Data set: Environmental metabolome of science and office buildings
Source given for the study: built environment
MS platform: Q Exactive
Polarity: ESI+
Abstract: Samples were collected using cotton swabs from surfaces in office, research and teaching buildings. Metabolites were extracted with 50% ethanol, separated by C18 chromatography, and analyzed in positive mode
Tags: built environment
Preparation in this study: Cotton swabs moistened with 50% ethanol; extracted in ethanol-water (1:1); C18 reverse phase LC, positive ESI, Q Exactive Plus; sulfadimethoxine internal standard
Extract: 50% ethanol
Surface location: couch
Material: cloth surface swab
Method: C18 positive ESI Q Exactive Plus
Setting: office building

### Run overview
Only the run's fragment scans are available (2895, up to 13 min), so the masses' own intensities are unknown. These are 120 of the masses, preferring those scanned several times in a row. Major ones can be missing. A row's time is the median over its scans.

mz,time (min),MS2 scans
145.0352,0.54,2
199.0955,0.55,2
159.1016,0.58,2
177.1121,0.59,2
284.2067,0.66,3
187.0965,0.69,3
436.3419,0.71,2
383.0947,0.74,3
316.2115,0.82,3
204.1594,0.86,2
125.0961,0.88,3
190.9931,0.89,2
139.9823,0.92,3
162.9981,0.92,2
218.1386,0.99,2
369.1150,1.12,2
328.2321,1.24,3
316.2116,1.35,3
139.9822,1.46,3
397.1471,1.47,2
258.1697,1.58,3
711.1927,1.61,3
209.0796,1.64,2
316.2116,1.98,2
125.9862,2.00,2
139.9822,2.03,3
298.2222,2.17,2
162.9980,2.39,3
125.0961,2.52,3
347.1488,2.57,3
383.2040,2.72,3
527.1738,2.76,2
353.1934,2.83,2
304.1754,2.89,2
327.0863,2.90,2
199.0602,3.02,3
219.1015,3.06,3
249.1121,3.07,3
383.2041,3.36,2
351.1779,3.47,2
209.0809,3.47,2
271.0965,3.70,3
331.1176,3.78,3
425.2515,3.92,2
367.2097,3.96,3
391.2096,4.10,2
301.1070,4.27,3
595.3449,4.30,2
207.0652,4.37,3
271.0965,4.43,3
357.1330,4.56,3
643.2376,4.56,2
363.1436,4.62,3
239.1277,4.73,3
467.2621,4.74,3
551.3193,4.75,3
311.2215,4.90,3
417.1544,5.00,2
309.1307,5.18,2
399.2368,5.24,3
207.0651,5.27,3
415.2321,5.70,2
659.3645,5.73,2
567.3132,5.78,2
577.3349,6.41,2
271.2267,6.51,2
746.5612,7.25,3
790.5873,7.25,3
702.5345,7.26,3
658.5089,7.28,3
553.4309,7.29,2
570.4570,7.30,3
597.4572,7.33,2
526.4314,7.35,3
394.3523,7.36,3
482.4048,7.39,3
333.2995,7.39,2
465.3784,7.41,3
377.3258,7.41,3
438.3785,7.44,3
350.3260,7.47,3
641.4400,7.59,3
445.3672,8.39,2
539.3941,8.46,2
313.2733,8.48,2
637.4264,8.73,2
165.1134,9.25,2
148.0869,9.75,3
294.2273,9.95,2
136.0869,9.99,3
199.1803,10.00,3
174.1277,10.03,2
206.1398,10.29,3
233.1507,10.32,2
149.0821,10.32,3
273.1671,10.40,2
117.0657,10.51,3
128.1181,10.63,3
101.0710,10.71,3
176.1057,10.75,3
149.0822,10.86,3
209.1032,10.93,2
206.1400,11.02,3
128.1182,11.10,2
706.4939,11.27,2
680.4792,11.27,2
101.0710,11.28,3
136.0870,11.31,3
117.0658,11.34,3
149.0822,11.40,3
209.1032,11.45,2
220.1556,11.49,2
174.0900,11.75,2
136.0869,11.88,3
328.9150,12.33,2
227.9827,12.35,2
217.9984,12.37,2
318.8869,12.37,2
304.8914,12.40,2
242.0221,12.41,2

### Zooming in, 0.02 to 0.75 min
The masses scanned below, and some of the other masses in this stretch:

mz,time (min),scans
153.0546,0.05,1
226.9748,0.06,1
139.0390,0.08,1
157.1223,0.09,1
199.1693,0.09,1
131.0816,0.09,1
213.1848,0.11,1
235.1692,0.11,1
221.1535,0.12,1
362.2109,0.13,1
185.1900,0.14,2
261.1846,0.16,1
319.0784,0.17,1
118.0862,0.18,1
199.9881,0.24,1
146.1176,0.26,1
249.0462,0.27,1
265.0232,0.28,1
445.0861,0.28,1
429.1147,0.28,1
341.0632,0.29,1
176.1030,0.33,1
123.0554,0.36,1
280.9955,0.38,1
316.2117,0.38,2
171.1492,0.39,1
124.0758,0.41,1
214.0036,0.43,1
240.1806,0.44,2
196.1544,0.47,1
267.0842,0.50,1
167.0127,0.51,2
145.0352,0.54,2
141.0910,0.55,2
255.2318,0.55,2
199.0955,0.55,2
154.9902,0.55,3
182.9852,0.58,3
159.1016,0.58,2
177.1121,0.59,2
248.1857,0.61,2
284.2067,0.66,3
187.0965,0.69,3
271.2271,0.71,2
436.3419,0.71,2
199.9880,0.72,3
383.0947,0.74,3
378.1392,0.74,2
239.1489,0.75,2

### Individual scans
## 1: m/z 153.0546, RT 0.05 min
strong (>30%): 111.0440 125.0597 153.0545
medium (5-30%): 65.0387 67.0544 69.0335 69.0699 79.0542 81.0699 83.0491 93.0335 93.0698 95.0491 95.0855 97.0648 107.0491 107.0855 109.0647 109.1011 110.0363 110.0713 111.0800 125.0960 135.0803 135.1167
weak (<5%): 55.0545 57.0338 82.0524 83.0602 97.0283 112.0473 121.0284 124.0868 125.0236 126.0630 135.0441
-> Ion formula C8H9O3+; adduct and structure open. Estimated probability 1.00.
Assigned peaks: 55.0545 = C4H7+ (loss of C4H2O3); 65.0387 = C5H5+ (loss of C3H4O3); 67.0544 = C5H7+ (loss of C3H2O3); 69.0335 = C4H5O+ (loss of C4H4O2); 69.0699 = C5H9+ (loss of C3O3); 79.0542 = C6H7+ (loss of C2H2O3); 81.0699 = C6H9+ (loss of C2O3); 83.0491 = C5H7O+ (loss of C3H2O2); 93.0335 = C6H5O+ (loss of C2H4O2); 95.0491 = C6H7O+ (loss of C2H2O2); 97.0283 = C5H5O2+ (loss of C3H4O); 97.0648 = C6H9O+ (loss of C2O2); 107.0491 = C7H7O+ (loss of CH2O2); 109.0647 = C7H9O+ (loss of CO2); 111.0440 = C6H7O2+ (loss of C2H2O); 121.0284 = C7H5O2+ (loss of CH4O); 125.0236 = C6H5O3+ (loss of C2H4); 125.0597 = C7H9O2+ (loss of CO); 153.0545 = precursor

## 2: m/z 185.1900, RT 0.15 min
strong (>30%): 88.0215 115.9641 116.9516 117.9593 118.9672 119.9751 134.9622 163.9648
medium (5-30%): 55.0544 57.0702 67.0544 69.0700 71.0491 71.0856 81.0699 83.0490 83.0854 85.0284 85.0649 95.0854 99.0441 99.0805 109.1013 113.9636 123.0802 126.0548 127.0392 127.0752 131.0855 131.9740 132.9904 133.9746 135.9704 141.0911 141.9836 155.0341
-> Likely formula C12H24O ([M+H]+, ion C12H25O+). Some main peaks are unassigned, so the spectrum may be mixed.

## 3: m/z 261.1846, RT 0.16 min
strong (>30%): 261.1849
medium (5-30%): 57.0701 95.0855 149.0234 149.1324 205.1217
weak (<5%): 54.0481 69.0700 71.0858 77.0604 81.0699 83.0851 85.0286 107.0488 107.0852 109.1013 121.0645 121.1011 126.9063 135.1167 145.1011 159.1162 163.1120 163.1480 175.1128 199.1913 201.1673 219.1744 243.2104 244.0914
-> Ion formula C17H25O2+; adduct and structure open. Estimated probability 0.99.
Assigned peaks: 57.0701 = C4H9+; 69.0700 = C5H9+; 71.0858 = C5H11+; 77.0604 = C3H9O2+; 81.0699 = C6H9+; 83.0851 = C6H11+; 85.0286 = C4H5O2+; 95.0855 = C7H11+; 107.0488 = C7H7O+; 107.0852 = C8H11+; 109.1013 = C8H13+; 121.0645 = C8H9O+; 135.1167 = C10H15+; 145.1011 = C11H13+; 149.1324 = C11H17+; 159.1162 = C12H15+; 163.1120 = C11H15O+ (loss of C6H10O); 163.1480 = C12H19+ (loss of C5H6O2); 205.1217 = C13H17O2+ (loss of C4H8); 219.1744 = C15H23O+ (loss of C2H2O); 261.1849 = precursor
Chance of each structure for C17H24O2 [M+H]+: 0.18 3-(3,5-ditert-butyl-4-hydroxyphenyl)prop-1-en-1-one, CC(C)(C)c1cc(CC=C=O)cc(C(C)(C)C)c1O; 0.82 other

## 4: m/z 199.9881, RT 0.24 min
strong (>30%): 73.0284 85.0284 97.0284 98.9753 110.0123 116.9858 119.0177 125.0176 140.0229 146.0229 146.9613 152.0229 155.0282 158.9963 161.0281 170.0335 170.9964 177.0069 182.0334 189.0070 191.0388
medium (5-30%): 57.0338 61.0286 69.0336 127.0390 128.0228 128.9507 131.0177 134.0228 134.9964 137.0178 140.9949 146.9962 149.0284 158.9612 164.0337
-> Reads as iron adduct ion (FeC5H8N2O3+). This scan alone may not settle the call. Estimated probability 0.92.

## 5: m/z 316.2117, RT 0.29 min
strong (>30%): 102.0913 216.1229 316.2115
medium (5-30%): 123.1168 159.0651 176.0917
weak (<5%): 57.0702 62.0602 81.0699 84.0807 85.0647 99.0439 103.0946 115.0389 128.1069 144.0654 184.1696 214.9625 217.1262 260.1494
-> Tentatively COC(=O)CCC(=O)OCCN1C(C)(C)CC(O)CC1(C)C (C16H29NO5, [M+H]+). Estimated probability 0.62.
Assigned peaks: 62.0602 = C2H8NO+; 81.0699 = C6H9+; 84.0807 = C5H10N+; 85.0647 = C5H9O+; 102.0913 = C5H12NO+; 115.0389 = C5H7O3+; 123.1168 = C9H15+; 128.1069 = C7H14NO+; 159.0651 = C7H11O4+; 176.0917 = C7H14NO4+; 216.1229 = C10H18NO4+; 316.2115 = precursor
Chance of each structure for C16H29NO5 [M+H]+: 0.62 COC(=O)CCC(=O)OCCN1C(C)(C)CC(O)CC1(C)C; 0.07 C=C(CC(=O)OC)OOCCN1C(C)(C)CC(O)CC1(C)C; 0.05 COC(=O)CCC(=O)OCCN1C(C)(C)CCC(O)C1(C)C; 0.26 other

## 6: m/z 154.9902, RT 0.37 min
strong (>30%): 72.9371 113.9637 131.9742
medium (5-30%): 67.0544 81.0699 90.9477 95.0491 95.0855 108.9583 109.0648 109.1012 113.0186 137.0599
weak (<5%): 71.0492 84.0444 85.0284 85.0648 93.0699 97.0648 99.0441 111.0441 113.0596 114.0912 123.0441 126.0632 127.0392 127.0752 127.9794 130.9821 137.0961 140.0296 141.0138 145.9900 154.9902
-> Reads as inorganic or metal-containing ion. Estimated probability 0.80.

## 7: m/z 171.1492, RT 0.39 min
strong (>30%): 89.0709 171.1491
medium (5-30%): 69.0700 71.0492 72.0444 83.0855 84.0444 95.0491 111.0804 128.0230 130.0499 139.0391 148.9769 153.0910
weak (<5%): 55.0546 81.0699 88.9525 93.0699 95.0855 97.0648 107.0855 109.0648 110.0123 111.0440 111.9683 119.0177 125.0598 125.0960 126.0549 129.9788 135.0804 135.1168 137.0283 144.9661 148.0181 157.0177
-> Likely formula C9H18N2O ([M+H]+, ion C9H19N2O+). Estimated probability 0.88.
Assigned peaks: 55.0546 = C4H7+; 69.0700 = C5H9+; 71.0492 = C4H7O+; 72.0444 = C3H6NO+ (loss of C6H13N); 81.0699 = C6H9+ (loss of C3H10N2O); 83.0855 = C6H11+ (loss of C3H8N2O); 84.0444 = C4H6NO+ (loss of C5H13N); 89.0709 = C3H9N2O+ (loss of C6H10); 93.0699 = C7H9+; 95.0855 = C7H11+ (loss of C2H8N2O); 97.0648 = C6H9O+ (loss of C3H10N2); 107.0855 = C8H11+; 111.0804 = C7H11O+ (loss of C2H8N2); 171.1491 = precursor
Chance of each structure for C9H18N2O [M+H]+: 0.14 3-Cyclohexyl-1,1-dimethylurea, CN(C)C(=O)NC1CCCCC1; 0.86 other

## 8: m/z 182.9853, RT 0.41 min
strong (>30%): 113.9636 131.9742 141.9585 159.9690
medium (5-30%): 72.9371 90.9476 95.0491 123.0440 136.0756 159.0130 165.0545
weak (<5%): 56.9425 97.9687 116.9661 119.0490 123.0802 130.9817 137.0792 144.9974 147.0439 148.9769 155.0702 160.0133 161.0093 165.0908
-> Reads as inorganic or metal-containing ion. Estimated probability 0.80.

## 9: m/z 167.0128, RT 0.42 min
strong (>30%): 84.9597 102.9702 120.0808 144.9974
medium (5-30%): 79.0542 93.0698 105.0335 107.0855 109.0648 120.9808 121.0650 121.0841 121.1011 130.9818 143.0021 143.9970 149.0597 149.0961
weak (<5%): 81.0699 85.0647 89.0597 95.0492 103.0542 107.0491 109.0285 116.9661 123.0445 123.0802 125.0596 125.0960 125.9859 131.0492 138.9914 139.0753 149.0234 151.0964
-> Reads as inorganic or metal-containing ion. This scan alone may not settle the call. Estimated probability 0.78.

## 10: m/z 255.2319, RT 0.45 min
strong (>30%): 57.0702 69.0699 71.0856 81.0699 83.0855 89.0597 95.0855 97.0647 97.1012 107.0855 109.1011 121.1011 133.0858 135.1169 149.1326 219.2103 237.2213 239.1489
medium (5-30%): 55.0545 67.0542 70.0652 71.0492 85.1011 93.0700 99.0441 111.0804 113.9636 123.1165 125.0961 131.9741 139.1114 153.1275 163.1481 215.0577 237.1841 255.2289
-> Precursor loses H2O to 237.2213, 2 H2O to 219.2103. Fragments with one fitting formula: 153.1275 C10H17O+, 139.1114 C9H15O+, 123.1165 C9H15+, 111.0804 C7H11O+, 109.1011 C8H13+, 99.0441 C5H7O2+, 97.1012 C7H13+, 97.0647 C6H9O+, 95.0855 C7H11+, 89.0597 C4H9O2+, 85.1011 C6H13+, 83.0855 C6H11+, 81.0699 C6H9+, 71.0856 C5H11+, 71.0492 C4H7O+, 69.0699 C5H9+, 67.0542 C5H7+, 57.0702 C4H9+, 55.0545 C4H7+. Commonly read as 89.0597 (polyethylene glycol unit), though other structures fit. No confident formula. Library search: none.

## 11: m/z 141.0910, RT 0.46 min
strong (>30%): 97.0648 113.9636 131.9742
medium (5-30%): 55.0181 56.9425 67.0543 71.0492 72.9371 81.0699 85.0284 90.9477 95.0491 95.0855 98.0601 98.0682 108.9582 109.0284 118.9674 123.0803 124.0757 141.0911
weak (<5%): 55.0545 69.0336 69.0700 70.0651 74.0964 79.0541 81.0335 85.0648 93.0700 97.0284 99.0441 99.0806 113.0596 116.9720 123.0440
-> Ion formula C8H13O2+; adduct and structure open. May be an in-source fragment.

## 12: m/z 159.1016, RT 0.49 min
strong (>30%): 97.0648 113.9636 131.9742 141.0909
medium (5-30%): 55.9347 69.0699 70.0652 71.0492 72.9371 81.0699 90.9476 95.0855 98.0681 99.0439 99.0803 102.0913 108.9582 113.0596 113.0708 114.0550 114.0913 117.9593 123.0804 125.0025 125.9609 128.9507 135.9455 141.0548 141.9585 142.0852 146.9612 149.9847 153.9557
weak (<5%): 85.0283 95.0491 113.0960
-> Precursor loses H2O to 141.0909, 2 H2O to 123.0804, C2H6O to 113.0596, CH2O2 + H2O to 95.0855. Fragments with one fitting formula: 141.0909 C8H13O2+, 114.0913 C6H12NO+, 114.0550 C5H8NO2+, 113.0708 C5H9N2O+, 113.0596 C6H9O2+, 102.0913 C5H12NO+, 99.0803 C6H11O+, 99.0439 C5H7O2+, 97.0648 C6H9O+, 95.0855 C7H11+, 81.0699 C6H9+, 71.0492 C4H7O+, 69.0699 C5H9+. No confident formula. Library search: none.

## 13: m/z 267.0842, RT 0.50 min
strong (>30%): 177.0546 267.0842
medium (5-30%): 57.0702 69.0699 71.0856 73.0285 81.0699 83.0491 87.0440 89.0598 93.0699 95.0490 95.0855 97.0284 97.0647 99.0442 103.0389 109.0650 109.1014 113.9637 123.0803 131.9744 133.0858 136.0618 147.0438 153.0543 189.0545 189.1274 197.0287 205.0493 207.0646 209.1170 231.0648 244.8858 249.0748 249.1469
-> Ion formula C11H16NaO6+; adduct and structure open. This ion alone may not settle the call. Estimated probability 0.92.
Assigned peaks: 57.0702 = C4H9+; 69.0699 = C5H9+; 71.0856 = C5H11+; 73.0285 = C3H5O2+; 81.0699 = C6H9+; 83.0491 = C5H7O+; 87.0440 = C4H7O2+; 89.0598 = C4H9O2+; 93.0699 = C7H9+; 95.0490 = C6H7O+; 95.0855 = C7H11+; 97.0284 = C5H5O2+; 97.0647 = C6H9O+; 99.0442 = C5H7O2+; 103.0389 = C4H7O3+; 109.0650 = C7H9O+; 109.1014 = C8H13+; 123.0803 = C8H11O+; 133.0858 = C6H13O3+; 147.0438 = C9H7O2+; 153.0543 = C8H9O3+; 177.0546 = C10H9O3+; 189.0545 = C11H9O3+; 207.0646 = C11H11O4+; 267.0842 = precursor

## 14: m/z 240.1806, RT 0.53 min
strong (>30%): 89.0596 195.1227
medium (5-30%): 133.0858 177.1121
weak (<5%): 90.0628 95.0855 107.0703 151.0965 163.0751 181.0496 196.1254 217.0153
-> [M+NH4]+ of C10H22O5, probably 3,6,9,12-Tetraoxatetradecan-1-ol, CCOCCOCCOCCOCCO. Estimated probability 0.72. Likely class: Organooxygen compounds.
Assigned peaks: 89.0596 = C4H9O2+; 107.0703 = C4H11O3+ (*OCCOCCO); 151.0965 = C6H15O4+ (*OCCOCCOCCO); 177.1121 = C8H17O4+; 195.1227 = C8H19O5+ (loss of C2H7N)
Chance of each structure for C10H22O5 [M+NH4]+: 0.72 3,6,9,12-Tetraoxatetradecan-1-ol, CCOCCOCCOCCOCCO; 0.28 other

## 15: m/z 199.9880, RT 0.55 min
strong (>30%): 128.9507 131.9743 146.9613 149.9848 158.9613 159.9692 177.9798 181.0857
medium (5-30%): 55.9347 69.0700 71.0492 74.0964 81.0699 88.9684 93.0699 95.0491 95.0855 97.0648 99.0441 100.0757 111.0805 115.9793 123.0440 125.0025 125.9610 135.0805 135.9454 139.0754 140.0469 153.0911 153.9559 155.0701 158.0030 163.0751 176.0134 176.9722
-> Reads as iron adduct ion (FeC5H8N2O3+). This scan alone may not settle the call. Estimated probability 0.92.

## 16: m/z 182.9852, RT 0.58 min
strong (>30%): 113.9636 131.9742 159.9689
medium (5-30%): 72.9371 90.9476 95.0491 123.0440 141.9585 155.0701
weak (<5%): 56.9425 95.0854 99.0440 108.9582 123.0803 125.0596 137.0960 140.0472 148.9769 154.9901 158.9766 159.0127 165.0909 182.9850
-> Reads as inorganic or metal-containing ion. Estimated probability 0.80.

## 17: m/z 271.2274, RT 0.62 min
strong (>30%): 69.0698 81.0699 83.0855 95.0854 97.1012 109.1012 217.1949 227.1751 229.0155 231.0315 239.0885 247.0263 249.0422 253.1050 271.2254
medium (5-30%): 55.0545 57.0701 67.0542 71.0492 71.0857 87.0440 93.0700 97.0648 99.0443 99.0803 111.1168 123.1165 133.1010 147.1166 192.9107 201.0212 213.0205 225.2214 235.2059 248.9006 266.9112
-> Ion formula C16H31O3+; adduct and structure open. This scan alone may not settle the call. Estimated probability 0.95.
Assigned peaks: 55.0545 = C4H7+; 57.0701 = C4H9+; 67.0542 = C5H7+; 69.0698 = C5H9+; 71.0492 = C4H7O+; 71.0857 = C5H11+; 81.0699 = C6H9+; 83.0855 = C6H11+; 87.0440 = C4H7O2+; 93.0700 = C7H9+; 95.0854 = C7H11+; 97.0648 = C6H9O+; 97.1012 = C7H13+; 99.0443 = C5H7O2+; 99.0803 = C6H11O+; 109.1012 = C8H13+; 111.1168 = C8H15+; 123.1165 = C9H15+; 133.1010 = C10H13+; 147.1166 = C11H15+; 217.1949 = C16H25+ (loss of 3 H2O); 225.2214 = C15H29O+ (loss of CH2O2); 235.2059 = C16H27O+ (loss of 2 H2O); 271.2254 = precursor

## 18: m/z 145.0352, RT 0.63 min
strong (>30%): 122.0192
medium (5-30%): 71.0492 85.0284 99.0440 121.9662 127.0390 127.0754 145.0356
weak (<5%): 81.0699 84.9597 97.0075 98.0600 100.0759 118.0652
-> Fragments with one fitting formula: 99.0440 C5H7O2+, 85.0284 C4H5O2+, 71.0492 C4H7O+. No confident formula. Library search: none.

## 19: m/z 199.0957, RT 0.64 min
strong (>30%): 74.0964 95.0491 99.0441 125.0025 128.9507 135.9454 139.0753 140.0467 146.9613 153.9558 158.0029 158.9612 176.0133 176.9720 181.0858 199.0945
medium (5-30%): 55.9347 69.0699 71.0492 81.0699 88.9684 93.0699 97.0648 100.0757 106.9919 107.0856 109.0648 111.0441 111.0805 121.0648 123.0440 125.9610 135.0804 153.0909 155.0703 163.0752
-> Precursor loses H2O to 181.0858, 2 H2O to 163.0752, C2H4O2 to 139.0753, CH2O2 + H2O to 135.0804. Fragments with one fitting formula: 155.0703 C8H11O3+, 135.0804 C9H11O+, 123.0440 C7H7O2+, 121.0648 C8H9O+, 111.0805 C7H11O+, 111.0441 C6H7O2+, 109.0648 C7H9O+, 107.0856 C8H11+, 99.0441 C5H7O2+, 97.0648 C6H9O+, 95.0491 C6H7O+, 93.0699 C7H9+, 81.0699 C6H9+, 71.0492 C4H7O+, 69.0699 C5H9+. No confident formula. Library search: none.

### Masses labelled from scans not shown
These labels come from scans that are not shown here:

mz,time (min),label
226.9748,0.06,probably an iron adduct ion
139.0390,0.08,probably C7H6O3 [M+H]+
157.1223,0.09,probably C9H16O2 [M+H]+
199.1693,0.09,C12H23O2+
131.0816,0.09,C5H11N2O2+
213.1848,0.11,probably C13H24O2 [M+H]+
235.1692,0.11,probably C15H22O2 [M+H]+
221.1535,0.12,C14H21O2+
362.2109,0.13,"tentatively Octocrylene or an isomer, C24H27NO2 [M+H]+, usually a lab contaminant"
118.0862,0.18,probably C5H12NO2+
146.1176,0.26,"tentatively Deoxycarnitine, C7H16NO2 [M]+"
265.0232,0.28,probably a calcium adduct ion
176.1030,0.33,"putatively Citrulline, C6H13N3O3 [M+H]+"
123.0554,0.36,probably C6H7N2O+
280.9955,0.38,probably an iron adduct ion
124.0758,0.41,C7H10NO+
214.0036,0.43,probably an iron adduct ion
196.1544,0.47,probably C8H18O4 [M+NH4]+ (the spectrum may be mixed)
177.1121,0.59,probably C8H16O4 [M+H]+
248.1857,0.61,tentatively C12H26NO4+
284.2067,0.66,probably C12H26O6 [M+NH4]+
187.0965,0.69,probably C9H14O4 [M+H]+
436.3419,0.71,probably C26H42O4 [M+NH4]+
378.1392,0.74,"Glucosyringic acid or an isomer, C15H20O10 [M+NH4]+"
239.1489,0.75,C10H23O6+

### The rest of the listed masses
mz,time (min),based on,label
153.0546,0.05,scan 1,C8H9O3+
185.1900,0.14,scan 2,probably C12H24O [M+H]+ (the spectrum may be mixed)
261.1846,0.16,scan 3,C17H25O2+
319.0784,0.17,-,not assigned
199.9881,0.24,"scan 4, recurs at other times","probably an iron adduct ion (perhaps background, or a peak's tail)"
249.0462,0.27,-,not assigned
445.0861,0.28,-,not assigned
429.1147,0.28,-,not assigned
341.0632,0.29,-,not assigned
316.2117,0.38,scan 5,"tentatively COC(=O)CCC(=O)OCCN1C(C)(C)CC(O)CC1(C)C, C16H29NO5 [M+H]+, usually a lab contaminant"
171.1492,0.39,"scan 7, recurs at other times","probably C9H18N2O [M+H]+ (perhaps background, or a peak's tail)"
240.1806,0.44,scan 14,"likely 3,6,9,12-Tetraoxatetradecan-1-ol, C10H22O5 [M+NH4]+, usually a lab contaminant"
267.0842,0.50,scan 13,probably C11H16NaO6+
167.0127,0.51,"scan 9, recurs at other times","probably an inorganic or metal-containing ion (perhaps background, or a peak's tail)"
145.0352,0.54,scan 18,not assigned
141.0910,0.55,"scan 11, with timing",probably [M+H-2H2O]+ of the molecule that gives 177.1121 (C8H16O4)
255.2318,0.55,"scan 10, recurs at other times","not assigned (perhaps background, or a peak's tail)"
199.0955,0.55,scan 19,not assigned
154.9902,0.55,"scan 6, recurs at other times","probably an inorganic or metal-containing ion (perhaps background, or a peak's tail)"
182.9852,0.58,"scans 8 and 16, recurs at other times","probably an inorganic or metal-containing ion (perhaps background, or a peak's tail)"
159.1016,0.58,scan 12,not assigned
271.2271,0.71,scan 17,probably C16H31O3+
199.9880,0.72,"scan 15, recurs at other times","probably an iron adduct ion (perhaps background, or a peak's tail)"
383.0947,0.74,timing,probably [M+Na]+ of the molecule that gives 378.1392 (Glucosyringic acid or an isomer)

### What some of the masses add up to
- At 0.59 min, 2 masses probably come from one molecule, C8H16O4: 177.1121 [M+H]+ and 141.0910 [M+H-2H2O]+.
- At 0.74 min, 2 masses probably come from one molecule, Glucosyringic acid or an isomer (C15H20O10): 378.1392 [M+NH4]+ and 383.0947 [M+Na]+.